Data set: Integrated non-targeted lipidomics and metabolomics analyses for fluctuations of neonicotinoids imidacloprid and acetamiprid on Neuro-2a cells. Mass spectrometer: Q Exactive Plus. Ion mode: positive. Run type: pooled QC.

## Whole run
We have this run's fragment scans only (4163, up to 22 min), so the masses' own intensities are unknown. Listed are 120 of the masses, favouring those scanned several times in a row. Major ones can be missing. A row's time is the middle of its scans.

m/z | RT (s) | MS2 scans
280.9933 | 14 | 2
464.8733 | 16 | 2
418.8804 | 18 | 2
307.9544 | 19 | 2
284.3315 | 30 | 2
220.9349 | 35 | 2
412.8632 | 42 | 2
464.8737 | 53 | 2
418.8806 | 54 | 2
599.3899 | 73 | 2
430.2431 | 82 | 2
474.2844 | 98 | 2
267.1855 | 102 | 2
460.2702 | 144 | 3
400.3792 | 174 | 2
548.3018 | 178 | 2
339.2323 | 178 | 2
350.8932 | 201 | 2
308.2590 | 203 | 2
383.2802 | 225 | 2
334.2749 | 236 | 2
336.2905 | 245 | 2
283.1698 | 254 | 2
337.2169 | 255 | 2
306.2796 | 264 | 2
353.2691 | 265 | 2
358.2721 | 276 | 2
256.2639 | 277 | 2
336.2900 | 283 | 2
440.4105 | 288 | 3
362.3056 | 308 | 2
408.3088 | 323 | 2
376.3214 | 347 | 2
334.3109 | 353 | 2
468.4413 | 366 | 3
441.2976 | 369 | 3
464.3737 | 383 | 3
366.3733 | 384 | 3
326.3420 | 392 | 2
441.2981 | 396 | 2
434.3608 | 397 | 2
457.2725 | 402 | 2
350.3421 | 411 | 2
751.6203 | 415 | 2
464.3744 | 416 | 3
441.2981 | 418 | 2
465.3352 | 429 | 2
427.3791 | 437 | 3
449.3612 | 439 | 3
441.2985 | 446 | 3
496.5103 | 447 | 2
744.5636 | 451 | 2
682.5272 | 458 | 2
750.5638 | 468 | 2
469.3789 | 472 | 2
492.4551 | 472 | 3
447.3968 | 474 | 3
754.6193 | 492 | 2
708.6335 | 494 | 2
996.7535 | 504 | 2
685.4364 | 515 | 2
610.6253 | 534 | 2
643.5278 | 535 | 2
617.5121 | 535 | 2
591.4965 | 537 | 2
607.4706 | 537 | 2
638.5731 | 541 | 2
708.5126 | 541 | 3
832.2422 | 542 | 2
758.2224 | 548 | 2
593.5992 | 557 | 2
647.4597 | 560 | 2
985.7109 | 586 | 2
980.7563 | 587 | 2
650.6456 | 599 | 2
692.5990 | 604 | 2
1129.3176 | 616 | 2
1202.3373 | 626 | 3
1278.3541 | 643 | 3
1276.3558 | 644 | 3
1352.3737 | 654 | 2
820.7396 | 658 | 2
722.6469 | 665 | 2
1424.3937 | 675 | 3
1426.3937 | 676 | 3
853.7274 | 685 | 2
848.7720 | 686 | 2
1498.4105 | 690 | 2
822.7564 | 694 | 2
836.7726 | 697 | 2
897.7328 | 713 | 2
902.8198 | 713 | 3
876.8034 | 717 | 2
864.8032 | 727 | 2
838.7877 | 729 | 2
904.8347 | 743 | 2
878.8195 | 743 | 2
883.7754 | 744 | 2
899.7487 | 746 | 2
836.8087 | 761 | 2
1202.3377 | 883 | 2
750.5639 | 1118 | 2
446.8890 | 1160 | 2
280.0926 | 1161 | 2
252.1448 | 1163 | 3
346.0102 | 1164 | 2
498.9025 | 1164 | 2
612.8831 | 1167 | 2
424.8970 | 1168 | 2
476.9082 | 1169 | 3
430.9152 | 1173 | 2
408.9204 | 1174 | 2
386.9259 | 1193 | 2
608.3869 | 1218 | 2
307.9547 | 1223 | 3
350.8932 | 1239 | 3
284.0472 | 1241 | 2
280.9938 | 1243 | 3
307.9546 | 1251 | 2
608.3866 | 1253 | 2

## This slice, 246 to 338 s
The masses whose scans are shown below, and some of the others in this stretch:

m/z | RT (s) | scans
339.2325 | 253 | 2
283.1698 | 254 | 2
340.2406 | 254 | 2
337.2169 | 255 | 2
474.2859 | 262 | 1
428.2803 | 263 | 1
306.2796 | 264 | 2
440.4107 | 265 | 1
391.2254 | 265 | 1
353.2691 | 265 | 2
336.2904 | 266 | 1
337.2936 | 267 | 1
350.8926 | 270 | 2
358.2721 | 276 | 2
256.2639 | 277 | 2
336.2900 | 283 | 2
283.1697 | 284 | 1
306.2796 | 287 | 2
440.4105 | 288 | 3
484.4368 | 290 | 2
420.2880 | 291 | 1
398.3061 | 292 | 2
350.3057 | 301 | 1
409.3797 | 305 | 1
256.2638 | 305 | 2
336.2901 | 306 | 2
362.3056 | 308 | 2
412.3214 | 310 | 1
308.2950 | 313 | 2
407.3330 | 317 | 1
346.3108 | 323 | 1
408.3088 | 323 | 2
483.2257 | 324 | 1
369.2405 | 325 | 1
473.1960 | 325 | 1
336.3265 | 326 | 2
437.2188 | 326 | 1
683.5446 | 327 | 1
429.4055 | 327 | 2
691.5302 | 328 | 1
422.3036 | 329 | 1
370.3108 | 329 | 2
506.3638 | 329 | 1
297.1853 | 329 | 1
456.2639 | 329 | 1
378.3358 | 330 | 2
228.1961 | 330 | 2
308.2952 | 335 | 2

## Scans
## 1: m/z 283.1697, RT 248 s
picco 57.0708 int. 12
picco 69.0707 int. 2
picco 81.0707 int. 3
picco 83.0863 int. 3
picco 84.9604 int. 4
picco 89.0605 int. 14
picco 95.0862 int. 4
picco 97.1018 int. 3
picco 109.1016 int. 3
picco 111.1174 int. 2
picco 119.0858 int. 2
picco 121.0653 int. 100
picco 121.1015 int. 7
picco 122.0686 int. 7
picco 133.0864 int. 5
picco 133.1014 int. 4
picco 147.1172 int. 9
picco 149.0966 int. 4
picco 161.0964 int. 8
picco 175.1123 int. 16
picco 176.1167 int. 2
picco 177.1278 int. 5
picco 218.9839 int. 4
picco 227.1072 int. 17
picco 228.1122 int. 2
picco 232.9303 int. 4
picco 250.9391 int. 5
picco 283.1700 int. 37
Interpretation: Ion formula C19H23O2+; adduct and structure open. (p = 0.98).
Annotated peaks:
283.1700 = precursor
227.1072 = C15H15O2+ loss of C4H8
177.1278 = C12H17O+
175.1123 = C12H15O+
161.0964 = C11H13O+
149.0966 = C10H13O+
147.1172 = C11H15+
133.1014 = C10H13+
121.1015 = C9H13+
121.0653 = C8H9O+
57.0708 = C4H9+

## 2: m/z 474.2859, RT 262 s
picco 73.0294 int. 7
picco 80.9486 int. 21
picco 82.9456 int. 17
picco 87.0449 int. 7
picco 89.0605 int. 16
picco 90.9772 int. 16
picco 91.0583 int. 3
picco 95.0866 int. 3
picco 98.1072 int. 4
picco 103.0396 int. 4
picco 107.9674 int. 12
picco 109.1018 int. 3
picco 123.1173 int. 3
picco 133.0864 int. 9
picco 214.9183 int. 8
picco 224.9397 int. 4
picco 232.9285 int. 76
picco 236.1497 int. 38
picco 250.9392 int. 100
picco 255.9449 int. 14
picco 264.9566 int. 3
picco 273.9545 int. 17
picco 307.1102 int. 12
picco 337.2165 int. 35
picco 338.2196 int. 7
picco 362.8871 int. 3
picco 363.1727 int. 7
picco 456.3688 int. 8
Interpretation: Low-mass fragments fit 133.0864 C6H13O3+, 89.0605 C4H9O2+, 87.0449 C4H7O2+, 73.0294 C3H5O2+. Possible markers: 89.0605 (polyethylene glycol unit).

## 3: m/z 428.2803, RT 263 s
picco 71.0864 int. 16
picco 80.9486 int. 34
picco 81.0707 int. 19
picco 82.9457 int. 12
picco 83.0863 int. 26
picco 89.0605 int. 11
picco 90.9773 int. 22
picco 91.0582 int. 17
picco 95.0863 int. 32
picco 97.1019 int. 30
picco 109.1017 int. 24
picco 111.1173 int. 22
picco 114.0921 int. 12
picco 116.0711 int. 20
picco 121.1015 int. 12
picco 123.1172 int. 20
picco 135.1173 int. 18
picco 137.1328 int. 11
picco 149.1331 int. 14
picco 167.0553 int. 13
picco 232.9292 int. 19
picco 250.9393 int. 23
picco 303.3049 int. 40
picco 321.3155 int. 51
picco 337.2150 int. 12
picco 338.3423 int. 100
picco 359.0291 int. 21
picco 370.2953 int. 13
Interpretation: Ion formula probably C21H43NNaO4S+. Another ion of the same compound would help confirm this. (p = 0.52).
Annotated peaks:
321.3155 = C20H42NaO+
149.1331 = C11H17+
137.1328 = C10H17+
135.1173 = C10H15+
121.1015 = C9H13+
116.0711 = C5H10NO2+
114.0921 = C6H12NO+
111.1173 = C8H15+
109.1017 = C8H13+
97.1019 = C7H13+
95.0863 = C7H11+
91.0582 = C4H11S+
83.0863 = C6H11+
81.0707 = C6H9+
71.0864 = C5H11+

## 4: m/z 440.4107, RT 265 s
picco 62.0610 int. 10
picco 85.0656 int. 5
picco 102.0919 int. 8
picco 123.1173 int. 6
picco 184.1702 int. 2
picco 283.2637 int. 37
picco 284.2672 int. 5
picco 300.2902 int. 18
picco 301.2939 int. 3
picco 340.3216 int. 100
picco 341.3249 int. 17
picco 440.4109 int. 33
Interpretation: Ion C27H54NO3+, likely [M+H]+ of C27H53NO3; structure open. (p = 0.97). Likely class: Fatty Acyls.
Annotated peaks:
440.4109 = precursor
340.3216 = C21H42NO2+
300.2902 = C18H38NO2+
283.2637 = C18H35O2+
102.0919 = C5H12NO+
85.0656 = C5H9O+
62.0610 = C2H8NO+
Structure candidates for C27H53NO3 [M+H]+, most likely first:
CCCCCCCCCCCCCCCC(=O)OCCN1C(C)(C)CC(O)CC1(C)C (in silico), p=0.20
none of these, p=0.80

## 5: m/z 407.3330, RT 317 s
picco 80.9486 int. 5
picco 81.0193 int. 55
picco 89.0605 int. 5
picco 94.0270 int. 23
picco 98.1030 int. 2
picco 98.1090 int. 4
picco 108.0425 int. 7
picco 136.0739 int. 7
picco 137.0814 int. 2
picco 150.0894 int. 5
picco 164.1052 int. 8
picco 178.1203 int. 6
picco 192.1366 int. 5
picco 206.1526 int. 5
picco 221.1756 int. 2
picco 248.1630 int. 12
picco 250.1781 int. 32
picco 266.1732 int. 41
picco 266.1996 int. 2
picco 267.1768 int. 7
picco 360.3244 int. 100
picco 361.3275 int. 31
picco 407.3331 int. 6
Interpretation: Ion formula probably C23H45NNaO3+. What was isolated is the M+1 isotope of that ion. (p = 0.73)

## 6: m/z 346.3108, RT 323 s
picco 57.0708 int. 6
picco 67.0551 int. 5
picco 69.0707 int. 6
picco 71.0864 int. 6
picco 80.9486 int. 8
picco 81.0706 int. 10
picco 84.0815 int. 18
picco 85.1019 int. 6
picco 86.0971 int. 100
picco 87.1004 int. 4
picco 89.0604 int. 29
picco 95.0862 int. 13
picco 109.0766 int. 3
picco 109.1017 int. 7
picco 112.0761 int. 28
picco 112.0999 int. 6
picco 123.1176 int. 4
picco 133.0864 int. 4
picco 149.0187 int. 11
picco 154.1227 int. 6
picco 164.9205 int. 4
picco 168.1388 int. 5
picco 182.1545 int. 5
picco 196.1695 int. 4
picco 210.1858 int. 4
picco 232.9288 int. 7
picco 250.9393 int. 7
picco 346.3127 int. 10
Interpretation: Tentatively the lipid FA 18:3 amide of piperidine (C23H39NO, [M+H]+). (p = 0.58).
Annotated peaks:
346.3127 = precursor
182.1545 = C11H20NO+
168.1388 = C10H18NO+
154.1227 = C9H16NO+
112.0761 = C6H10NO+
109.1017 = C8H13+
95.0862 = C7H11+
86.0971 = C5H12N+
85.1019 = C6H13+
84.0815 = C5H10N+
81.0706 = C6H9+
71.0864 = C5H11+
69.0707 = C5H9+
67.0551 = C5H7+
57.0708 = C4H9+

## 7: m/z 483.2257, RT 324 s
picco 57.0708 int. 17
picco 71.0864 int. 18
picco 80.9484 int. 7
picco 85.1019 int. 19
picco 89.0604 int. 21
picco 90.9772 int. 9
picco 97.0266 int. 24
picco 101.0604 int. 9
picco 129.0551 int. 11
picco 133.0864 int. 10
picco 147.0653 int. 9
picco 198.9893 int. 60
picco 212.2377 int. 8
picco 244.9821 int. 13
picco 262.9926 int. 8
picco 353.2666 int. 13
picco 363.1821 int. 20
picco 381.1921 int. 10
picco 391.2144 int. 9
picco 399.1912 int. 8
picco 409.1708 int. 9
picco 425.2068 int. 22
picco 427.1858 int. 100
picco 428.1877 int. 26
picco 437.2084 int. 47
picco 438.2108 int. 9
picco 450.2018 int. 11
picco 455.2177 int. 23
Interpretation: Low-mass fragments fit 133.0864 C6H13O3+, 129.0551 C6H9O3+, 101.0604 C5H9O2+, 89.0604 C4H9O2+, 85.1019 C6H13+, 71.0864 C5H11+, 57.0708 C4H9+. Possible markers: 89.0604 (polyethylene glycol unit).

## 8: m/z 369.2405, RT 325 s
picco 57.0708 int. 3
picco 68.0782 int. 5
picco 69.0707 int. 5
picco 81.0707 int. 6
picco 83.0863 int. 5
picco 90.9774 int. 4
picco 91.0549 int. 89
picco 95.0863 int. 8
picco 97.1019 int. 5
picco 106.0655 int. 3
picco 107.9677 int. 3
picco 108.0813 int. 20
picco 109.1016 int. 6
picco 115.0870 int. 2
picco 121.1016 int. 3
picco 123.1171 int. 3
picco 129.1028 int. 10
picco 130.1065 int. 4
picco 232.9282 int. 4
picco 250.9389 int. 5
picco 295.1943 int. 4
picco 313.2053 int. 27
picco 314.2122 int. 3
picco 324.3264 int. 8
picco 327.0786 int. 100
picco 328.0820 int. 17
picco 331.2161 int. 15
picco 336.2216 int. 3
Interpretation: Low-mass fragments fit 129.1028 C6H13N2O+, 109.1016 C8H13+, 108.0813 C7H10N+, 95.0863 C7H11+, 91.0549 C7H7+, 83.0863 C6H11+, 81.0707 C6H9+. Possible markers: 91.0549 (benzyl or tropylium).

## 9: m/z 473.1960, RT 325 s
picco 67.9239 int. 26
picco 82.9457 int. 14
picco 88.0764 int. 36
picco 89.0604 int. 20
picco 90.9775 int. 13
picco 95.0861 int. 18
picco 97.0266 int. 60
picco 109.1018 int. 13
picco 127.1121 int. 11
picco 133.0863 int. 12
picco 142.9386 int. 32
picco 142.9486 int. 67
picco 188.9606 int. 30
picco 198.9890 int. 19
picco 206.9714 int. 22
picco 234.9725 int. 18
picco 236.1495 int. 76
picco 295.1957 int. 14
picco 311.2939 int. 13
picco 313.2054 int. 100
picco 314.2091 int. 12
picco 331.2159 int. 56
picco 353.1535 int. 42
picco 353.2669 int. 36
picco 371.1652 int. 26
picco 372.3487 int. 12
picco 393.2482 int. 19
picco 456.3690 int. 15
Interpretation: Low-mass fragments fit 109.1018 C8H13+, 95.0861 C7H11+, 89.0604 C4H9O2+, 88.0764 C4H10NO+. Possible markers: 89.0604 (polyethylene glycol unit).

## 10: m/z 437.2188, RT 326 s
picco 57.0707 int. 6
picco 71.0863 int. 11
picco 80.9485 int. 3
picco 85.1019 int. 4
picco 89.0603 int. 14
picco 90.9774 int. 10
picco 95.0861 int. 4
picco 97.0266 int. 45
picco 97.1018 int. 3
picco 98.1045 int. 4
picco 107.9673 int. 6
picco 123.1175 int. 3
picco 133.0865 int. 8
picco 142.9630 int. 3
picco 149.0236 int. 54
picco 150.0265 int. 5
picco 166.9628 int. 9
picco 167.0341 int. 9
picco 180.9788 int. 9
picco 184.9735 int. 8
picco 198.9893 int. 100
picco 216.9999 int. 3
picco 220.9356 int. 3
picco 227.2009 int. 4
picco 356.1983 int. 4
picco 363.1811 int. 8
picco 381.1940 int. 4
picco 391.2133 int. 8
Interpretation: Low-mass fragments fit 133.0865 C6H13O3+, 89.0603 C4H9O2+, 71.0863 C5H11+, 57.0707 C4H9+.

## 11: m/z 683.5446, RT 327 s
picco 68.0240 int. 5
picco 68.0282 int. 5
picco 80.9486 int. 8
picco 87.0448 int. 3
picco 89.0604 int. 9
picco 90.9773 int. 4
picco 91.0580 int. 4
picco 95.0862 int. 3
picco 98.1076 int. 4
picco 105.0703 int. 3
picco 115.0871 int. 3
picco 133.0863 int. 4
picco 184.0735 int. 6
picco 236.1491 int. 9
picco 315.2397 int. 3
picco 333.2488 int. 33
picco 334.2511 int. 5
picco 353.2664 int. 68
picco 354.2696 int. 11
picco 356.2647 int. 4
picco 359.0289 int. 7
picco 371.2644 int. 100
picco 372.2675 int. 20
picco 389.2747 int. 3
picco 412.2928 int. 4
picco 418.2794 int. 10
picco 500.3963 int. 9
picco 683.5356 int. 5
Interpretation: Ion formula C38H76NaO8+; adduct and structure open. Much of the strong signal is not assigned to this ion.

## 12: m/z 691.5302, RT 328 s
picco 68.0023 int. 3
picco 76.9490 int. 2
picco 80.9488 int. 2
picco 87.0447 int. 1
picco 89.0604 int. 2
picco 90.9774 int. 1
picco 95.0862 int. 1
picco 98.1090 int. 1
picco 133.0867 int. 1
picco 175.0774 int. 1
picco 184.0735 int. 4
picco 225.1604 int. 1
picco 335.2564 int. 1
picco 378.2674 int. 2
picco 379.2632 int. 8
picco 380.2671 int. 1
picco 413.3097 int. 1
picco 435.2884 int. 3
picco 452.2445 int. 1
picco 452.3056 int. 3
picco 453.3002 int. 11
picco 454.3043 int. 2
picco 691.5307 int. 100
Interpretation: Low-mass fragments fit 133.0867 C6H13O3+, 89.0604 C4H9O2+, 87.0447 C4H7O2+. Possible markers: 89.0604 (polyethylene glycol unit).

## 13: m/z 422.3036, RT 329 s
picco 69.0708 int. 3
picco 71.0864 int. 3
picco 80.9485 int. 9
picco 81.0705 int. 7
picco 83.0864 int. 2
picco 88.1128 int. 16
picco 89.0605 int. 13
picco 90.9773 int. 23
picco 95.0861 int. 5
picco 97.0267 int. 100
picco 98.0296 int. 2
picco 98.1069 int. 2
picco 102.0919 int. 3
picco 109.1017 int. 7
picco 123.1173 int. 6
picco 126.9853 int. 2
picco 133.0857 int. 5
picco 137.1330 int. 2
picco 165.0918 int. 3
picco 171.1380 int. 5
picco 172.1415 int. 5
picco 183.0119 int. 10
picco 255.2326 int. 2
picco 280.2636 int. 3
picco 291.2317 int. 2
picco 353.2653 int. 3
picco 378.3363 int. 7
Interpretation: Ion formula probably C23H45KNO3+. Another ion of the same compound would help confirm this. Much of the strong signal is not assigned to this ion.

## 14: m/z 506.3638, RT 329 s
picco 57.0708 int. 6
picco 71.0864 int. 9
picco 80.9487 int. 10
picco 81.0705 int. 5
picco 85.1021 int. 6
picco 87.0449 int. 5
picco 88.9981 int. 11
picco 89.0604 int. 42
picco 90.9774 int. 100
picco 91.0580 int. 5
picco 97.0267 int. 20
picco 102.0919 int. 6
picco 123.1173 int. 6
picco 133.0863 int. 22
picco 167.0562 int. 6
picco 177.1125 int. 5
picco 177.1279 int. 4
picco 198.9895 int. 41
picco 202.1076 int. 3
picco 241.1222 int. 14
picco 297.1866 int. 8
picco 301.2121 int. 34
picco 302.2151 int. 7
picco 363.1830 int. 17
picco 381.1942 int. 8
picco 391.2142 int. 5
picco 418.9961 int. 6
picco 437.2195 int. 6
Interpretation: Low-mass fragments fit 102.0919 C5H12NO+, 89.0604 C4H9O2+, 87.0449 C4H7O2+, 85.1021 C6H13+, 71.0864 C5H11+, 57.0708 C4H9+. Possible markers: 89.0604 (polyethylene glycol unit).

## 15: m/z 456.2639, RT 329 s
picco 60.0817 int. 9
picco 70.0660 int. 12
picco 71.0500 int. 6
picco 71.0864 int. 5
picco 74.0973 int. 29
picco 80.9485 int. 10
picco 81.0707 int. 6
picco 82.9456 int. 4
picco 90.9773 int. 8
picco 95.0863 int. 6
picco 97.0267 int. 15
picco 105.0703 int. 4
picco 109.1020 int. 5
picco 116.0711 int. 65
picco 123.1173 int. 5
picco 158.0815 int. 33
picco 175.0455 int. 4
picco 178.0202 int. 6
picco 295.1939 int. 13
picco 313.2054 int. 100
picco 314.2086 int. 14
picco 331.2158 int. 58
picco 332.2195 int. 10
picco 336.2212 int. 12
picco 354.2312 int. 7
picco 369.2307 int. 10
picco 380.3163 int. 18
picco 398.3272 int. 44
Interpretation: Low-mass fragments fit 116.0711 C5H10NO2+, 109.1020 C8H13+, 95.0863 C7H11+, 81.0707 C6H9+, 74.0973 C4H12N+, 71.0500 C4H7O+, 70.0660 C4H8N+, 60.0817 C3H10N+.

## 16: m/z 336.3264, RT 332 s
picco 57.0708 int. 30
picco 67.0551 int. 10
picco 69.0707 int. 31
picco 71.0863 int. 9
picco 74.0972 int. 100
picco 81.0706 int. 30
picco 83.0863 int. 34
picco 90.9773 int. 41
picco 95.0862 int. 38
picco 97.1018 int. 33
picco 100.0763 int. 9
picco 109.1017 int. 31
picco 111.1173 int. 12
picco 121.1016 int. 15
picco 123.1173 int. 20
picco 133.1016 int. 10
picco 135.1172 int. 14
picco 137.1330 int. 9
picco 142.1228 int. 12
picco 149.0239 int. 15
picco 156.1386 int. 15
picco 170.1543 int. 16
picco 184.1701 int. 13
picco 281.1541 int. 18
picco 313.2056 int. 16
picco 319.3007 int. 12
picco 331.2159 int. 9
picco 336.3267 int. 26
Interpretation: Ion formula probably C22H42NO+. (p = 0.72).
Annotated peaks:
336.3267 = precursor
319.3007 = C22H39O+ loss of NH3
184.1701 = C11H22NO+
170.1543 = C10H20NO+
156.1386 = C9H18NO+
142.1228 = C8H16NO+
137.1330 = C10H17+
135.1172 = C10H15+
133.1016 = C10H13+
121.1016 = C9H13+
111.1173 = C8H15+
109.1017 = C8H13+
100.0763 = C5H10NO+
97.1018 = C7H13+
95.0862 = C7H11+
83.0863 = C6H11+
81.0706 = C6H9+
74.0972 = C4H12N+
71.0863 = C5H11+
69.0707 = C5H9+
67.0551 = C5H7+
57.0708 = C4H9+

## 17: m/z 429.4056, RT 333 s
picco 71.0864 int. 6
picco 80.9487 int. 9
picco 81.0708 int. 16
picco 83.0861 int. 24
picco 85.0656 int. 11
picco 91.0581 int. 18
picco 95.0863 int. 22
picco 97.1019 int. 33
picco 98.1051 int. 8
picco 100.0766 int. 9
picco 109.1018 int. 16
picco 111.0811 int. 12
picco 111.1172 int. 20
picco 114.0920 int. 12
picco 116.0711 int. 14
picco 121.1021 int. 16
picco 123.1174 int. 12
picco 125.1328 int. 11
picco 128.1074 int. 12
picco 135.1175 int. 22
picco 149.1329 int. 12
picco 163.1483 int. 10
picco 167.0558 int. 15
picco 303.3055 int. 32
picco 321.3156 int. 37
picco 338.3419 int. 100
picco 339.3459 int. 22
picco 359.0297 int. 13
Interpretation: Ion formula probably C25H53N2O3+. A better scan would help confirm this. (p = 0.76).
Annotated peaks:
338.3419 = C22H44NO+ loss of C3H9NO2
321.3156 = C22H41O+
303.3055 = C22H39+
163.1483 = C12H19+
149.1329 = C11H17+
135.1175 = C10H15+
128.1074 = C7H14NO+
125.1328 = C9H17+
121.1021 = C9H13+
116.0711 = C5H10NO2+
114.0920 = C6H12NO+
111.1172 = C8H15+
111.0811 = C7H11O+
109.1018 = C8H13+
100.0766 = C5H10NO+
97.1019 = C7H13+
95.0863 = C7H11+
85.0656 = C5H9O+
83.0861 = C6H11+
81.0708 = C6H9+
71.0864 = C5H11+

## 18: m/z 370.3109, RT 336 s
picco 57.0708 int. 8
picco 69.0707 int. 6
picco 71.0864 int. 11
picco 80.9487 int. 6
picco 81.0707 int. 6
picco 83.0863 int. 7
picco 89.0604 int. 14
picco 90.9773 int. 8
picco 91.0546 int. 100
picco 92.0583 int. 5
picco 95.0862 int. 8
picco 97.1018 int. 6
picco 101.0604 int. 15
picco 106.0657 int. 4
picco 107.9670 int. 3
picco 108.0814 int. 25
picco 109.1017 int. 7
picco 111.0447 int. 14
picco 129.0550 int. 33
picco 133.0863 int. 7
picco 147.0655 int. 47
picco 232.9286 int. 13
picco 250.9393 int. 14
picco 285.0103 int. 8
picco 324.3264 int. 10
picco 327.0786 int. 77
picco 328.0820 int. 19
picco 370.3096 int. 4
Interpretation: Probably FA 18:2 amide of benzylamine, C25H39NO, as [M+H]+. Much of the strong signal is not assigned to this ion.

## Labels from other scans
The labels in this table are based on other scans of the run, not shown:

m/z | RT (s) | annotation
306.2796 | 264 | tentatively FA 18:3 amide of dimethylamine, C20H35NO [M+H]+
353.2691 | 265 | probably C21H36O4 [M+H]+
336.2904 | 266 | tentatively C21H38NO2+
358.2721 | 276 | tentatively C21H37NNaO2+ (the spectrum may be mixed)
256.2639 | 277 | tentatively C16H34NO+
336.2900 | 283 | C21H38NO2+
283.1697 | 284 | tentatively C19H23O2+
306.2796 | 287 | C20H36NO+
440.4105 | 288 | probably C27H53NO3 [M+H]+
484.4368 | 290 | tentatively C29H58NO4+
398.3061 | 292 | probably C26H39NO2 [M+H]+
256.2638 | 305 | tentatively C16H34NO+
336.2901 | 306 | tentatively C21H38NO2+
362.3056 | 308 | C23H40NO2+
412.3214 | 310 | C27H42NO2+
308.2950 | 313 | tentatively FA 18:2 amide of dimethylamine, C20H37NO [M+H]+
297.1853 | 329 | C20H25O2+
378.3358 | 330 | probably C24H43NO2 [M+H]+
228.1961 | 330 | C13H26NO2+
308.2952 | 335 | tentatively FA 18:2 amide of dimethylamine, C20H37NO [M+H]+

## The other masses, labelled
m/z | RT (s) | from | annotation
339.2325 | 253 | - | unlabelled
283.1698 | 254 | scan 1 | C19H23O2+
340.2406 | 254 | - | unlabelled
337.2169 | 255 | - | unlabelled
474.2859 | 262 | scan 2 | unlabelled
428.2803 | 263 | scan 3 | tentatively C21H43NNaO4S+
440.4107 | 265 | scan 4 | probably C27H53NO3 [M+H]+
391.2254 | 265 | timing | probably [M+K]+ of the molecule that gives 353.2691 (C21H36O4)
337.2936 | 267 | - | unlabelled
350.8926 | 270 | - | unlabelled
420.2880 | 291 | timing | probably [M+Na]+ of the molecule that gives 398.3061 (C26H39NO2)
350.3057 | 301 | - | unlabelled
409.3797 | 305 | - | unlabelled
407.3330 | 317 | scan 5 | perhaps an isotope peak of C23H45NNaO3+
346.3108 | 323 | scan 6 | tentatively FA 18:3 amide of piperidine, C23H39NO [M+H]+
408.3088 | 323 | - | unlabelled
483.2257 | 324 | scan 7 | unlabelled
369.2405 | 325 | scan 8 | unlabelled
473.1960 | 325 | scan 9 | unlabelled
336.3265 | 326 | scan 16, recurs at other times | tentatively C22H42NO+ (perhaps background, or a peak's tail)
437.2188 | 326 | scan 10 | unlabelled
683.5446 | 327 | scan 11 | probably C38H76NaO8+ (the spectrum may be mixed)
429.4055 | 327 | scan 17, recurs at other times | tentatively C25H53N2O3+ (perhaps background, or a peak's tail)
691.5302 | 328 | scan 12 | unlabelled
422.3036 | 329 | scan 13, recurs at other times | tentatively C23H45KNO3+ (the spectrum may be mixed) (perhaps background, or a peak's tail)
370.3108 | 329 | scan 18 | likely FA 18:2 amide of benzylamine, C25H39NO [M+H]+ (the spectrum may be mixed)
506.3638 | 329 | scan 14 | unlabelled
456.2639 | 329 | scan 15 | unlabelled

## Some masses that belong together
- At 265 s, 2 masses probably come from one molecule, C21H36O4: 353.2691 [M+H]+ and 391.2254 [M+K]+.
- At 292 s, 2 masses probably come from one molecule, C26H39NO2: 398.3061 [M+H]+ and 420.2880 [M+Na]+.